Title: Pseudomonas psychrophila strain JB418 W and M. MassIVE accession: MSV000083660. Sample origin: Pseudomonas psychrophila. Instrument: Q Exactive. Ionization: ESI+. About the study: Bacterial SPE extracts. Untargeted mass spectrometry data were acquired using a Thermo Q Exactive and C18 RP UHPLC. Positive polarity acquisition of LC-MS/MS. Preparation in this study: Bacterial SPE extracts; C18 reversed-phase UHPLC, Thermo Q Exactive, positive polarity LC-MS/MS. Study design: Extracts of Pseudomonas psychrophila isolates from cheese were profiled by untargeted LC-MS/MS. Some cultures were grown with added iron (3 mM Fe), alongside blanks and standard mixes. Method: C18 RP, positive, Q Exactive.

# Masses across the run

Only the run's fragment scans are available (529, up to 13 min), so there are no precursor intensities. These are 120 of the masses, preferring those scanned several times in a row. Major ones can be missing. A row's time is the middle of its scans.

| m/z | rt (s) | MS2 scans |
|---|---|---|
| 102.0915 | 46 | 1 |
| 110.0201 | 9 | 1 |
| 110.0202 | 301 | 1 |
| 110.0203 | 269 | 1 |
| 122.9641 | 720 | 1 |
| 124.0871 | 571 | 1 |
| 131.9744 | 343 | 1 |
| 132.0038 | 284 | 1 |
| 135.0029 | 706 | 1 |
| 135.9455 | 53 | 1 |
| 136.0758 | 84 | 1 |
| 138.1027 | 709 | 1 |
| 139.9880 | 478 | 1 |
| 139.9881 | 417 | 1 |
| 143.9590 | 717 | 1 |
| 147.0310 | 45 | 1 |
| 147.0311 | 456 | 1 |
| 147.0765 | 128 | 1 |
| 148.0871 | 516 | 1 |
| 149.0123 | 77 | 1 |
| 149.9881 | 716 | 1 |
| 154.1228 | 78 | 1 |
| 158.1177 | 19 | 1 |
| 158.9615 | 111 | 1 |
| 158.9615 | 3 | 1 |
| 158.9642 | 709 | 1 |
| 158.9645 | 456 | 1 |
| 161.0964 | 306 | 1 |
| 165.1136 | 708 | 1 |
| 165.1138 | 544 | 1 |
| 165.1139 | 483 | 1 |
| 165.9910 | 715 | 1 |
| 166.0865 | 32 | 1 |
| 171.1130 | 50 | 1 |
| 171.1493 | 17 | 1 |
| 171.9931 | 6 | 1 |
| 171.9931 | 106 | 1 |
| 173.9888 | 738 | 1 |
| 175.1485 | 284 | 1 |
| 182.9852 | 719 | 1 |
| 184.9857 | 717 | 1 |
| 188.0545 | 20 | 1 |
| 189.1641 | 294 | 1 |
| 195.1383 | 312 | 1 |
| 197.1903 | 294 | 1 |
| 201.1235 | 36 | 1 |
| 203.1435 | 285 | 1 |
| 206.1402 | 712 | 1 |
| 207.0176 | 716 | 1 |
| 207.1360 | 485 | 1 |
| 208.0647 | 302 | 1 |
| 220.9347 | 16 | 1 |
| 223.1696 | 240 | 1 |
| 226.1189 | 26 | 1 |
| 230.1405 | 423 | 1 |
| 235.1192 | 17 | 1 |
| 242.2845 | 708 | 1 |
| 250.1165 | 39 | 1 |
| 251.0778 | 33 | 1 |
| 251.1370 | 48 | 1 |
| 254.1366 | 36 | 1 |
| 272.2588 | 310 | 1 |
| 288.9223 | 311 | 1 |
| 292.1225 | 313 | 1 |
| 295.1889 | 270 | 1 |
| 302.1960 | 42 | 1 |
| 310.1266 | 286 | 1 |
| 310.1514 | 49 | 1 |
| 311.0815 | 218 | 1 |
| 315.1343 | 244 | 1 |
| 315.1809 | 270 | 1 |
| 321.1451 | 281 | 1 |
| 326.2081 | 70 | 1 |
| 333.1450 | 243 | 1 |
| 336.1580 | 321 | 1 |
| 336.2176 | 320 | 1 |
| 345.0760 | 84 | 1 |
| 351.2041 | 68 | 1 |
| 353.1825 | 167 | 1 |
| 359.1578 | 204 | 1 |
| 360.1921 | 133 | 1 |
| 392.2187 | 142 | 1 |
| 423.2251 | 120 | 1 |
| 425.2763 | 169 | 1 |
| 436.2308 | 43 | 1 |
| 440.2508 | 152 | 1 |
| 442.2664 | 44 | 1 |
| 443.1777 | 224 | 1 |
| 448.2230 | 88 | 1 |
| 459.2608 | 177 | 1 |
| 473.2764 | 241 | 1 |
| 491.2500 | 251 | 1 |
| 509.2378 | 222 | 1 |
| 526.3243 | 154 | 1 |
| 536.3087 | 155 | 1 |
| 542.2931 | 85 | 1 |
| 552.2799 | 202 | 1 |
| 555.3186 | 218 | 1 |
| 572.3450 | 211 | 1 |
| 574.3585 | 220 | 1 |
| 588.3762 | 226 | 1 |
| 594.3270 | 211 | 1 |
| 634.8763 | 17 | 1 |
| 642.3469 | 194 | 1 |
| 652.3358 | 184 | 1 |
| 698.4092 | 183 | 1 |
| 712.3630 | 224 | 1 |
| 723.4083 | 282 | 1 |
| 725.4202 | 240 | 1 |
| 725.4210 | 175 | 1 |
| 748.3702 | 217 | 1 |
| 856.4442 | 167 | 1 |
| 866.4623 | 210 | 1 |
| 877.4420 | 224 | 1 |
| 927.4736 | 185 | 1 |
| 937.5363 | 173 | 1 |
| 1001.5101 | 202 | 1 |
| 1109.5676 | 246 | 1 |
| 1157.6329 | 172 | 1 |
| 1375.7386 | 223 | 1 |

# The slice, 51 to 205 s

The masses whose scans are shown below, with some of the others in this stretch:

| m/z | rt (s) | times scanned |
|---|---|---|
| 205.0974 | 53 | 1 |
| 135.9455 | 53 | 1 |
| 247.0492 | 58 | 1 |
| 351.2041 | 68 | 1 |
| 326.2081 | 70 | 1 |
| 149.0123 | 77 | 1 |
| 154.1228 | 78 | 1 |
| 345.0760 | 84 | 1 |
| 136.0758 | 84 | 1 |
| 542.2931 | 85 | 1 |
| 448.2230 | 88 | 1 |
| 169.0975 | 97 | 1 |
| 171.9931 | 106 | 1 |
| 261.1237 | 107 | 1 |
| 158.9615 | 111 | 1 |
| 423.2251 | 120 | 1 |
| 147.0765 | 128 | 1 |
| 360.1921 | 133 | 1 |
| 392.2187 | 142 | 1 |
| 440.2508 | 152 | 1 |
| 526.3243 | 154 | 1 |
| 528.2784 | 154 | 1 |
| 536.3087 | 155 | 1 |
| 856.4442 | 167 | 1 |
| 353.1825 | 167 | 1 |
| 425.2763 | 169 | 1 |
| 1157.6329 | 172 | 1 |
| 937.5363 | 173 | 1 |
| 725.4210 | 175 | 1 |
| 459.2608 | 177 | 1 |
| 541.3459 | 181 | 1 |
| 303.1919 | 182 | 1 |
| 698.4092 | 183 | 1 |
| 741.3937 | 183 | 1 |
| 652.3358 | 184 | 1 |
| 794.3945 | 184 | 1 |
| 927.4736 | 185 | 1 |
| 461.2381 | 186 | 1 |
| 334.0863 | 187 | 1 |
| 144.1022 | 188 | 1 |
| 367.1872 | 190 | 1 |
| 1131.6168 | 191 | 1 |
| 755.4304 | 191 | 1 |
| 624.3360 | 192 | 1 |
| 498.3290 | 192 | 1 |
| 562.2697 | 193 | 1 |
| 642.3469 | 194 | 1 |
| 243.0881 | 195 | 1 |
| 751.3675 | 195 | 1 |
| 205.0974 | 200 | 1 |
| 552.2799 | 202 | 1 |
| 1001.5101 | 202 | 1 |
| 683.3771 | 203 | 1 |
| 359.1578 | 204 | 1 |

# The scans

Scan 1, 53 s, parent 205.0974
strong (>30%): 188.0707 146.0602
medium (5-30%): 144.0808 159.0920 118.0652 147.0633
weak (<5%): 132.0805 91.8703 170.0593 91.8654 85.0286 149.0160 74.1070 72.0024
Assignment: [M+H]+, C11H12N2O2, NC(Cc1c[nH]c2ccccc12)C(=O)O, Tryptophan [level 2] Could also be O=C(O)CNCc1c[nH]c2ccccc12. (Indoles and derivatives).
Peak assignments:
m/z 118.0652 C8H8N+
m/z 132.0805 C9H10N+
m/z 144.0808 C10H10N+
m/z 146.0602 C9H8NO+
m/z 159.0920 C10H11N2+
m/z 170.0593 C11H8NO+
m/z 188.0707 C11H10NO2+

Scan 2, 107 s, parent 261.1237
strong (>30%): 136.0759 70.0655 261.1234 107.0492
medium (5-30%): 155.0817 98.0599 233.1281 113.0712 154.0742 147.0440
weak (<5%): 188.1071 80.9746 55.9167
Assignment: [M+H]+, C14H16N2O3, N1=C(O)C2CCCN2C(=O)C1Cc1ccc(O)cc1, cyclo(tyrosyl-prolyl) [level 2]. (Organic acids and derivatives > Carboxylic acids and derivatives).
Peak assignments:
m/z 70.0655 C4H8N+ pyrrolinium (proline/pyrrolidine immonium)
m/z 98.0599 C5H8NO+
m/z 107.0492 C7H7O+ hydroxybenzyl
m/z 113.0712 C5H9N2O+
m/z 136.0759 C8H10NO+ tyrosine immonium
m/z 147.0440 C9H7O2+
m/z 155.0817 C7H11N2O2+
m/z 188.1071 C12H14NO+
m/z 233.1281 C13H17N2O2+
m/z 261.1234 C14H17N2O3+ precursor

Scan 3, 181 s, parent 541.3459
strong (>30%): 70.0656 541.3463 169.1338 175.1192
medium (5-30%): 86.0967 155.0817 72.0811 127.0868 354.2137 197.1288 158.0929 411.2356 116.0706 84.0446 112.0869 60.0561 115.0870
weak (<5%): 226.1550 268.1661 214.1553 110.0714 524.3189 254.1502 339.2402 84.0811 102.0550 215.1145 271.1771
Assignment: Ion C24H45N8O6+, likely [M+H]+ of C24H44N8O6; structure open. Class: Polypeptides.
Peak assignments:
m/z 70.0656 C4H8N+
m/z 72.0811 C4H10N+
m/z 84.0446 C4H6NO+
m/z 86.0967 C5H12N+
m/z 112.0869 C5H10N3+
m/z 115.0870 C5H11N2O+
m/z 116.0706 C5H10NO2+
m/z 127.0868 C6H11N2O+
m/z 155.0817 C7H11N2O2+
m/z 158.0929 C6H12N3O2+
m/z 169.1338 C9H17N2O+
m/z 175.1192 C6H15N4O2+
m/z 197.1288 C10H17N2O2+
m/z 226.1550 C11H20N3O2+
m/z 354.2137 C16H28N5O4+
m/z 411.2356 C18H31N6O5+
m/z 541.3463 C24H45N8O6+ precursor

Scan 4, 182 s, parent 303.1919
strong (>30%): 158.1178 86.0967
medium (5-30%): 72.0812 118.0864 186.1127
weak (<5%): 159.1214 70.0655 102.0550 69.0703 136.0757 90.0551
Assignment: Ion C14H27N2O5+, likely [M+H]+ of C14H26N2O5; structure open.
Peak assignments:
m/z 72.0812 C4H10N+
m/z 86.0967 C5H12N+
m/z 118.0864 C5H12NO2+
m/z 158.1178 C8H16NO2+
m/z 186.1127 C9H16NO3+

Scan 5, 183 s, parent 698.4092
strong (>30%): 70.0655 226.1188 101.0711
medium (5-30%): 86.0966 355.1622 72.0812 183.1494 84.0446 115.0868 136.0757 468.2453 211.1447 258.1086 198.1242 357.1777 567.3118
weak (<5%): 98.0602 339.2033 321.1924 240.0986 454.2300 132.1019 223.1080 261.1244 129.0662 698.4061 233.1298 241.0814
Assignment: Ion C32H56N7O10+, likely [M+H]+ of C32H55N7O10; structure open. Class: Carboxylic acids and derivatives.
Peak assignments:
m/z 70.0655 C4H8N+
m/z 72.0812 C4H10N+
m/z 84.0446 C4H6NO+
m/z 86.0966 C5H12N+
m/z 98.0602 C5H8NO+
m/z 101.0711 C4H9N2O+
m/z 115.0868 C5H11N2O+
m/z 132.1019 C6H14NO2+
m/z 136.0757 C8H10NO+
m/z 183.1494 C10H19N2O+
m/z 198.1242 C9H16N3O2+
m/z 211.1447 C11H19N2O2+
m/z 223.1080 C11H15N2O3+
m/z 226.1188 C10H16N3O3+
m/z 258.1086 C10H16N3O5+
m/z 321.1924 C16H25N4O3+
m/z 339.2033 C16H27N4O4+
m/z 355.1622 C15H23N4O6+
m/z 357.1777 C15H25N4O6+
m/z 454.2300 C20H32N5O7+
m/z 468.2453 C21H34N5O7+
m/z 698.4061 C32H56N7O10+ precursor

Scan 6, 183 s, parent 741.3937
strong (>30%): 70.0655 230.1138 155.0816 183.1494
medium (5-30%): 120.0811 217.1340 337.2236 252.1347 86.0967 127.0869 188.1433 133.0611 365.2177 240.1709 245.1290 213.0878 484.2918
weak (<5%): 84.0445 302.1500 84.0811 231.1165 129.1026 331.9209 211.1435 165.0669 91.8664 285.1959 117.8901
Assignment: Ion C36H53N8O9+, likely [M+H]+ of C36H52N8O9; structure open.
Possible structures for C36H52N8O9 [M+H]+ (probability):
39% CCC(C)C(NC(=O)C1CCCN1C(=O)CNC(=O)C1CCCN1C(=O)C(N)Cc1ccccc1)C(=O)N1CCCC1C(=O)NC(CC(N)=O)C(=O)O
61% not listed
Peak assignments:
m/z 70.0655 C4H8N+
m/z 84.0445 C4H6NO+
m/z 84.0811 C5H10N+
m/z 86.0967 C5H12N+
m/z 120.0811 C8H10N+
m/z 127.0869 C6H11N2O+
m/z 133.0611 C4H9N2O3+
m/z 155.0816 C7H11N2O2+
m/z 183.1494 C10H19N2O+
m/z 188.1433 C13H18N+
m/z 217.1340 C13H17N2O+
m/z 230.1138 C9H16N3O4+
m/z 240.1709 C12H22N3O2+
m/z 245.1290 C14H17N2O2+
m/z 252.1347 C12H18N3O3+
m/z 302.1500 C16H20N3O3+
m/z 337.2236 C17H29N4O3+
m/z 365.2177 C17H33O8+

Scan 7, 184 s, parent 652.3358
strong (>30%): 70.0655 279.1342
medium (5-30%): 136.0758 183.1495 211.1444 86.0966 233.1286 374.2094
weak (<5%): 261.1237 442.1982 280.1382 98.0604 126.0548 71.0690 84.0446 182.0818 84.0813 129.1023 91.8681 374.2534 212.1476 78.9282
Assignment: Ion C34H46N5O8+, likely [M+H]+ of C34H45N5O8; structure open.
Possible structures for C34H45N5O8 [M+H]+ (probability):
45% CC(C)CC(N)C(=O)N1CCCC1C(=O)NC(Cc1ccc(O)cc1)C(=O)N1CCCC1C(=O)NC(Cc1ccc(O)cc1)C(=O)O
5% CCC(C)C(N)C(=O)N1CCCC1C(=O)NC(Cc1ccc(O)cc1)C(=O)N1CCCC1C(=O)NC(Cc1ccc(O)cc1)C(=O)O (in silico)
50% not listed
Peak assignments:
m/z 70.0655 C4H8N+
m/z 86.0966 C5H12N+
m/z 136.0758 C8H10NO+
m/z 183.1495 C10H19N2O+
m/z 211.1444 C11H19N2O2+
m/z 233.1286 C13H17N2O2+
m/z 261.1237 C14H17N2O3+
m/z 279.1342 C14H19N2O4+
m/z 442.1982 C23H28N3O6+

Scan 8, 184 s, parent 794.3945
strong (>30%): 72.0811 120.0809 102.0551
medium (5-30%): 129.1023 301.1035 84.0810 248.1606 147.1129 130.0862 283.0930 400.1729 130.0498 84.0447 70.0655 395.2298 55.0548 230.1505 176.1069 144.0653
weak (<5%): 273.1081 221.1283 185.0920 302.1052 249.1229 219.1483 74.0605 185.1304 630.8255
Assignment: Ion formula C36H56N7O13+; adduct and structure open. Class: Carboxylic acids and derivatives.
Peak assignments:
m/z 55.0548 C4H7+
m/z 70.0655 C4H8N+
m/z 72.0811 C4H10N+
m/z 84.0447 C4H6NO+
m/z 84.0810 C5H10N+
m/z 102.0551 C4H8NO2+
m/z 120.0809 C8H10N+
m/z 129.1023 C6H13N2O+
m/z 130.0498 C5H8NO3+
m/z 130.0862 C6H12NO2+
m/z 144.0653 C6H10NO3+
m/z 147.1129 C6H15N2O2+
m/z 176.1069 C11H14NO+
m/z 230.1505 C10H20N3O3+
m/z 248.1606 C10H22N3O4+
m/z 273.1081 C11H17N2O6+
m/z 283.0930 C12H15N2O6+
m/z 301.1035 C12H17N2O7+
m/z 395.2298 C19H31N4O5+

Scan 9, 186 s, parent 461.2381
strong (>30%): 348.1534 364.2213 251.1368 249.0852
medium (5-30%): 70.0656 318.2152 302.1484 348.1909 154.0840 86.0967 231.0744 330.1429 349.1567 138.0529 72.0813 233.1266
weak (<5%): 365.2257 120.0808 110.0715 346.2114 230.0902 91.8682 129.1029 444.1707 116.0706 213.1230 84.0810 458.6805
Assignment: Ion C21H34N4NaO6+, likely [M+Na]+ of C21H34N4O6; structure open.
Peak assignments:
m/z 70.0656 C4H8N+
m/z 72.0813 C4H10N+
m/z 86.0967 C5H12N+
m/z 110.0715 C5H8N3+
m/z 120.0808 C8H10N+
m/z 138.0529 C5H9NNaO2+
m/z 154.0840 C6H13NNaO2+
m/z 231.0744 C10H12N2NaO3+
m/z 233.1266 C11H18N2NaO2+
m/z 249.0852 C10H14N2NaO4+
m/z 251.1368 C11H20N2NaO3+
m/z 302.1484 C14H21N3NaO3+
m/z 318.2152 C16H29N3NaO2+
m/z 330.1429 C15H21N3NaO4+
m/z 346.2114 C17H29N3NaO3+
m/z 348.1534 C15H23N3NaO5+
m/z 348.1909 C18H29NaO5+•
m/z 364.2213 C17H31N3NaO4+

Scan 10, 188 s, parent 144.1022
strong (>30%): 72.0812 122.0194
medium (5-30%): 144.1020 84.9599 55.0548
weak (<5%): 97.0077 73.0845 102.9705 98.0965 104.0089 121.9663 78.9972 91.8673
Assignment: Ion formula C7H14NO2+; adduct and structure open.
Peak assignments:
m/z 55.0548 C4H7+
m/z 72.0812 C4H10N+
m/z 144.1020 C7H14NO2+ precursor

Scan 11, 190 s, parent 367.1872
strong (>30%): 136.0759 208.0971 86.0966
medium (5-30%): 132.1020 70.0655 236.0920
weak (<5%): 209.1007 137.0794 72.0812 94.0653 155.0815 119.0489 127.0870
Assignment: Ion C18H27N2O6+, likely [M+H]+ of C18H26N2O6; structure open. Class: Polypeptides.
Peak assignments:
m/z 70.0655 C4H8N+
m/z 86.0966 C5H12N+
m/z 132.1020 C6H14NO2+
m/z 136.0759 C8H10NO+
m/z 208.0971 C11H14NO3+
m/z 236.0920 C12H14NO4+

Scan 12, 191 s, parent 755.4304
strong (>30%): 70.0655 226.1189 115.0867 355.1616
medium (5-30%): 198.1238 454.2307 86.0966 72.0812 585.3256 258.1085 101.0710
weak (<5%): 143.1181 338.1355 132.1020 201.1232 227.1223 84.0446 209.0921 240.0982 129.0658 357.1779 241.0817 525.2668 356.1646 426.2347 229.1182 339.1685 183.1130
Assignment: Ion C34H59N8O11+, likely [M+H]+ of C34H58N8O11; structure open.
Peak assignments:
m/z 70.0655 C4H8N+
m/z 72.0812 C4H10N+
m/z 86.0966 C5H12N+
m/z 101.0710 C4H9N2O+
m/z 115.0867 C5H11N2O+
m/z 132.1020 C6H14NO2+
m/z 143.1181 C7H15N2O+
m/z 198.1238 C9H16N3O2+
m/z 226.1189 C10H16N3O3+
m/z 258.1085 C10H16N3O5+
m/z 355.1616 C15H23N4O6+
m/z 454.2307 C20H32N5O7+
m/z 585.3256 C26H45N6O9+

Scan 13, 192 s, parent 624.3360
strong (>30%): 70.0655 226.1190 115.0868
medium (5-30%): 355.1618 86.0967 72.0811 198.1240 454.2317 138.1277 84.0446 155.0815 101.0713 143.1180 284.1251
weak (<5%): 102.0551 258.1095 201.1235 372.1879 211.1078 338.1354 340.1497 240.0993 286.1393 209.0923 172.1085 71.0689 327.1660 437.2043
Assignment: Ion C28H46N7O9+, likely [M+H]+ of C28H45N7O9; structure open.
Possible structures for C28H45N7O9 [M+H]+ (probability):
12% CCC(C)C1NC(=O)CNC(=O)C(C(C)C)NC(=O)C(CCC(=O)O)NC(=O)C(CCC(N)=O)NC(=O)C2CCCN2C1=O (in silico)
88% not listed
Peak assignments:
m/z 70.0655 C4H8N+
m/z 72.0811 C4H10N+
m/z 84.0446 C4H6NO+
m/z 86.0967 C5H12N+
m/z 101.0713 C4H9N2O+
m/z 102.0551 C4H8NO2+
m/z 115.0868 C5H11N2O+
m/z 138.1277 C9H16N+
m/z 143.1180 C7H15N2O+
m/z 155.0815 C7H11N2O2+
m/z 198.1240 C9H16N3O2+
m/z 226.1190 C10H16N3O3+
m/z 355.1618 C15H23N4O6+

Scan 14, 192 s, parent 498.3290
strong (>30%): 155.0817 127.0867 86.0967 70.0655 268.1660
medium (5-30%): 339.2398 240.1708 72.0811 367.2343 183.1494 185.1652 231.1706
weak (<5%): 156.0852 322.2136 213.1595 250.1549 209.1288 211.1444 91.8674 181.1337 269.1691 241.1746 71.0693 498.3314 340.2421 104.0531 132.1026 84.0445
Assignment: Ion C24H44N5O6+, likely [M+H]+ of C24H43N5O6; structure open. Class: Polypeptides.
Peak assignments:
m/z 70.0655 C4H8N+
m/z 72.0811 C4H10N+
m/z 86.0967 C5H12N+
m/z 127.0867 C6H11N2O+
m/z 155.0817 C7H11N2O2+
m/z 183.1494 C10H19N2O+
m/z 185.1652 C10H21N2O+
m/z 231.1706 C11H23N2O3+
m/z 240.1708 C12H22N3O2+
m/z 268.1660 C13H22N3O3+
m/z 339.2398 C17H31N4O3+
m/z 367.2343 C18H31N4O4+
m/z 498.3314 C24H44N5O6+ precursor

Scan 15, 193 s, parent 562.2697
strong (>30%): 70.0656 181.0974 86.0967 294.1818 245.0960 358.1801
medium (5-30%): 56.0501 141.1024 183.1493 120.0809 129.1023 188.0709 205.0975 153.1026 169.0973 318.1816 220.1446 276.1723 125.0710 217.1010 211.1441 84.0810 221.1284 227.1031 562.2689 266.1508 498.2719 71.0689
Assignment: Ion C27H40N5O6S+, likely [M+H]+ of C27H39N5O6S; structure open.
Peak assignments:
m/z 56.0501 C3H6N+
m/z 70.0656 C4H8N+
m/z 84.0810 C5H10N+
m/z 86.0967 C5H12N+
m/z 120.0809 C8H10N+
m/z 125.0710 C6H9N2O+
m/z 129.1023 C6H13N2O+
m/z 141.1024 C7H13N2O+
m/z 153.1026 C8H13N2O+
m/z 169.0973 C8H13N2O2+
m/z 181.0974 C9H13N2O2+
m/z 183.1493 C10H19N2O+
m/z 188.0709 C11H10NO2+
m/z 205.0975 C11H13N2O2+
m/z 211.1441 C11H19N2O2+
m/z 220.1446 C12H18N3O+
m/z 221.1284 C12H17N2O2+
m/z 227.1031 C10H15N2O4+
m/z 266.1508 C13H20N3O3+
m/z 276.1723 C17H24O3+•
m/z 294.1818 C15H24N3O3+
m/z 318.1816 C17H24N3O3+
m/z 498.2719 C26H36N5O5+
m/z 562.2689 C27H40N5O6S+ precursor

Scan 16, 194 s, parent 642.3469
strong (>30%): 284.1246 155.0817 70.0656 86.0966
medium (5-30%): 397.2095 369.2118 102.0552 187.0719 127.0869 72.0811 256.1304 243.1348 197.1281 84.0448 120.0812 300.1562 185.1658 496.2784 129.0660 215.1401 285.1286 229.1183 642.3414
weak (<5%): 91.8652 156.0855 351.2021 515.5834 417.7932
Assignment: Ion formula C28H48N7O10+; adduct and structure open. Another ion of the same compound would help confirm this.
Peak assignments:
m/z 70.0656 C4H8N+
m/z 72.0811 C4H10N+
m/z 84.0448 C4H6NO+
m/z 86.0966 C5H12N+
m/z 102.0552 C4H8NO2+
m/z 120.0812 C8H10N+
m/z 127.0869 C6H11N2O+
m/z 129.0660 C5H9N2O2+
m/z 155.0817 C7H11N2O2+
m/z 185.1658 C10H21N2O+
m/z 197.1281 C10H17N2O2+
m/z 215.1401 C10H19N2O3+
m/z 229.1183 C10H17N2O4+
m/z 284.1246 C12H18N3O5+
m/z 369.2118 C16H33O9+
m/z 397.2095 C18H29N4O6+
m/z 642.3414 C28H48N7O10+ precursor

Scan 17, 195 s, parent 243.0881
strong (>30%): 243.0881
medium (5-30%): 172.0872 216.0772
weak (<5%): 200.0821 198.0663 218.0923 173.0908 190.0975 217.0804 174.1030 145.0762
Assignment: C12H10N4O2, seen as [M+H]+. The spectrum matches lumichrome, Cc1cc2nc3[nH]c(=O)[nH]c(=O)c3nc2cc1C (MSI level 2).
Peak assignments:
m/z 145.0762 C9H9N2+
m/z 172.0872 C10H10N3+
m/z 198.0663 C11H8N3O+
m/z 200.0821 C11H10N3O+
m/z 216.0772 C11H10N3O2+
m/z 243.0881 C12H11N4O2+ precursor

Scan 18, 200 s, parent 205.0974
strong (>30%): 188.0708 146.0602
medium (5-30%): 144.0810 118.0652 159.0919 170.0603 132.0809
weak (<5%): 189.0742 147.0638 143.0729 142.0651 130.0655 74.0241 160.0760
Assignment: Tryptophan, C11H12N2O2, [M+H]+, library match (level 2). SMILES NC(Cc1c[nH]c2ccccc12)C(=O)O Alternative with the same formula: O=C(O)CNCc1c[nH]c2ccccc12. Class: Organoheterocyclic compounds / Indoles and derivatives.
Peak assignments:
m/z 74.0241 C2H4NO2+
m/z 118.0652 C8H8N+
m/z 130.0655 C9H8N+
m/z 132.0809 C9H10N+
m/z 142.0651 C10H8N+
m/z 144.0810 C10H10N+
m/z 146.0602 C9H8NO+
m/z 159.0919 C10H11N2+
m/z 160.0760 C10H10NO+
m/z 170.0603 C11H8NO+
m/z 188.0708 C11H10NO2+

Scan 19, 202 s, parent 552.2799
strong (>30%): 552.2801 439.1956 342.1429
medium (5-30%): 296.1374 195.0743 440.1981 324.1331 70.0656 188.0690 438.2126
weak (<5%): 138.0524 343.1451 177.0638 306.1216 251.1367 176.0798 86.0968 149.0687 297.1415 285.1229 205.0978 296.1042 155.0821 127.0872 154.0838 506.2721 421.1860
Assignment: Ion C27H39N5NaO6+, likely [M+Na]+ of C27H39N5O6; structure open. Class: Polypeptides.
Possible structures for C27H39N5O6 [M+Na]+ (probability):
48% CCC(C)C(NC(=O)C1CCCN1C(=O)C(Cc1ccccc1)NC(=O)C1CCCN1C(=O)CN)C(=O)O
11% CC(C)CC(NC(=O)C1CCCN1C(=O)C(Cc1ccccc1)NC(=O)C1CCCN1C(=O)CN)C(=O)O
41% not listed
Peak assignments:
m/z 70.0656 C4H8N+
m/z 138.0524 C5H9NNaO2+
m/z 188.0690 C9H11NNaO2+
m/z 195.0743 C7H12N2NaO3+
m/z 296.1374 C15H19N3NaO2+
m/z 324.1331 C16H19N3NaO3+
m/z 342.1429 C16H21N3NaO4+
m/z 438.2126 C21H29N5NaO4+
m/z 439.1956 C21H28N4NaO5+
m/z 552.2801 C27H39N5NaO6+ precursor

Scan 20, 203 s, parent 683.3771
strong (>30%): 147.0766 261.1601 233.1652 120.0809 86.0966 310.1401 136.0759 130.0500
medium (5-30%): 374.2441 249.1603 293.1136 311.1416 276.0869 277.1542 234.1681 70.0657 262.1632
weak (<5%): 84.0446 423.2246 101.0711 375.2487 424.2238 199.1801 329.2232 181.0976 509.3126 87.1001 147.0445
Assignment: Ion C35H51N6O8+, likely [M+H]+ of C35H50N6O8; structure open.
Peak assignments:
m/z 70.0657 C4H8N+
m/z 84.0446 C4H6NO+
m/z 86.0966 C5H12N+
m/z 120.0809 C8H10N+
m/z 130.0500 C5H8NO3+
m/z 136.0759 C8H10NO+
m/z 147.0766 C5H11N2O3+
m/z 233.1652 C14H21N2O+
m/z 249.1603 C14H21N2O2+
m/z 261.1601 C15H21N2O2+
m/z 276.0869 C14H14NO5+
m/z 277.1542 C15H21N2O3+
m/z 293.1136 C14H17N2O5+
m/z 310.1401 C14H20N3O5+
m/z 374.2441 C21H32N3O3+
m/z 423.2246 C20H31N4O6+

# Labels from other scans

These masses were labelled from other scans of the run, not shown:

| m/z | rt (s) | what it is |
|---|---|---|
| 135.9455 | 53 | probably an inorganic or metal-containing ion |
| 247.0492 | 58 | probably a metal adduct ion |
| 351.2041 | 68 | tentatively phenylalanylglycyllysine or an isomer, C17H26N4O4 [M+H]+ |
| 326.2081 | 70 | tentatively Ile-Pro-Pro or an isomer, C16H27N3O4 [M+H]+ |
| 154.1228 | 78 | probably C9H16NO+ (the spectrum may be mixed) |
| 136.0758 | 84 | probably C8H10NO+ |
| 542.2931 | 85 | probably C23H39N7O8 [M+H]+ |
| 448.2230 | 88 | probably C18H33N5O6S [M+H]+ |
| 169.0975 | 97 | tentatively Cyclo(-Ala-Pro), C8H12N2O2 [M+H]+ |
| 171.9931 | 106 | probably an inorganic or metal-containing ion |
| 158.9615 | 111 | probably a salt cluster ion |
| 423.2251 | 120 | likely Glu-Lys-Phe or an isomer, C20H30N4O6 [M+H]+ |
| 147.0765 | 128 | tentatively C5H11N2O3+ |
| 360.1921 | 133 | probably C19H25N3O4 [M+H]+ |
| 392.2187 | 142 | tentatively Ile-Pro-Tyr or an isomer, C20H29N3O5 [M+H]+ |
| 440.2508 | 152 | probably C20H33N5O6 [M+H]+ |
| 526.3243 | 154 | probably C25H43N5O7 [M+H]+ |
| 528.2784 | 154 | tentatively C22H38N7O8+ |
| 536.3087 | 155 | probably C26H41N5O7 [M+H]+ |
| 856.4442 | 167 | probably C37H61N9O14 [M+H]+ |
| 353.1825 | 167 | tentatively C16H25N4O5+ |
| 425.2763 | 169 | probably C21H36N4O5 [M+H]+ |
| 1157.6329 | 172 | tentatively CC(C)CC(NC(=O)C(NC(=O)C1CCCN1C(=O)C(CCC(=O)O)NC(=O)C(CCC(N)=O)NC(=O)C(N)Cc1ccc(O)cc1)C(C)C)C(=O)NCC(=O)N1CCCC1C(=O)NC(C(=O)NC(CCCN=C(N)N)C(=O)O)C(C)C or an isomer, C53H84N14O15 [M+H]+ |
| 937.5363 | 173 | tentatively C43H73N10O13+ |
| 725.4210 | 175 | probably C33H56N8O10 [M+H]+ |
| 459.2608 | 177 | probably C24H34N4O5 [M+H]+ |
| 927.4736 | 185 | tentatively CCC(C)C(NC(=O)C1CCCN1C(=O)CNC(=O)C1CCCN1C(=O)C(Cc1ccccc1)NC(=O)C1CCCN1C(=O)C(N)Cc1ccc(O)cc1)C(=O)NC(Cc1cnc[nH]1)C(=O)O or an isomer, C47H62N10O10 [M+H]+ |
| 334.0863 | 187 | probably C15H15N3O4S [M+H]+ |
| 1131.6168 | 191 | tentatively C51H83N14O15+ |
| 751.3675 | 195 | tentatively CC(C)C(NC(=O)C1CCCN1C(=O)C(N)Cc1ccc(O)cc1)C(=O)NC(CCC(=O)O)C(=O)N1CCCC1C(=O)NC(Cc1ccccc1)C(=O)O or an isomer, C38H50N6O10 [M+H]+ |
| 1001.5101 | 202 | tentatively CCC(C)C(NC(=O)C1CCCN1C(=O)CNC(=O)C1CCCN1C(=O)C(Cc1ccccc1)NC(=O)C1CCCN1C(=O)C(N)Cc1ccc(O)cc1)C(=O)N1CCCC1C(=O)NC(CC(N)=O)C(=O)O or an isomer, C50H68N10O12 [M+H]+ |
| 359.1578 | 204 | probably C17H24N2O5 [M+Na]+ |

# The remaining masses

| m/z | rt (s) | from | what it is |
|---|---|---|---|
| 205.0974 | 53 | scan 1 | putatively Tryptophan or an isomer, C11H12N2O2 [M+H]+ |
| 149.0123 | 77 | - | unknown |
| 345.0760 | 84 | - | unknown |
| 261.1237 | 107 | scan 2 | putatively cyclo(tyrosyl-prolyl), C14H16N2O3 [M+H]+ |
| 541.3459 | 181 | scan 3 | probably C24H44N8O6 [M+H]+ |
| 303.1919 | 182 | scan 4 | probably C14H26N2O5 [M+H]+ |
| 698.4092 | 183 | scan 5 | probably C32H55N7O10 [M+H]+ |
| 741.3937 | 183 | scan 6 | probably C36H52N8O9 [M+H]+ |
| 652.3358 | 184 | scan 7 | probably C34H45N5O8 [M+H]+ |
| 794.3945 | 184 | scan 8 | C36H56N7O13+ |
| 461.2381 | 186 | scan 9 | probably C21H34N4O6 [M+Na]+ |
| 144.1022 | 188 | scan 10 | C7H14NO2+ |
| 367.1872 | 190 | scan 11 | probably C18H26N2O6 [M+H]+ |
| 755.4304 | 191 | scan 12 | probably C34H58N8O11 [M+H]+ |
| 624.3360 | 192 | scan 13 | probably C28H45N7O9 [M+H]+ |
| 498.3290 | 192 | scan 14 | probably C24H43N5O6 [M+H]+ |
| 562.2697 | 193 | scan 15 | probably C27H39N5O6S [M+H]+ |
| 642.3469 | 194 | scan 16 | probably C28H48N7O10+ |
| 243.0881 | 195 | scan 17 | putatively lumichrome, C12H10N4O2 [M+H]+ |
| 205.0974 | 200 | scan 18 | putatively Tryptophan or an isomer, C11H12N2O2 [M+H]+ |
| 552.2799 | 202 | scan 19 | probably C27H39N5O6 [M+Na]+ |
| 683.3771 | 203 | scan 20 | probably C35H50N6O8 [M+H]+ |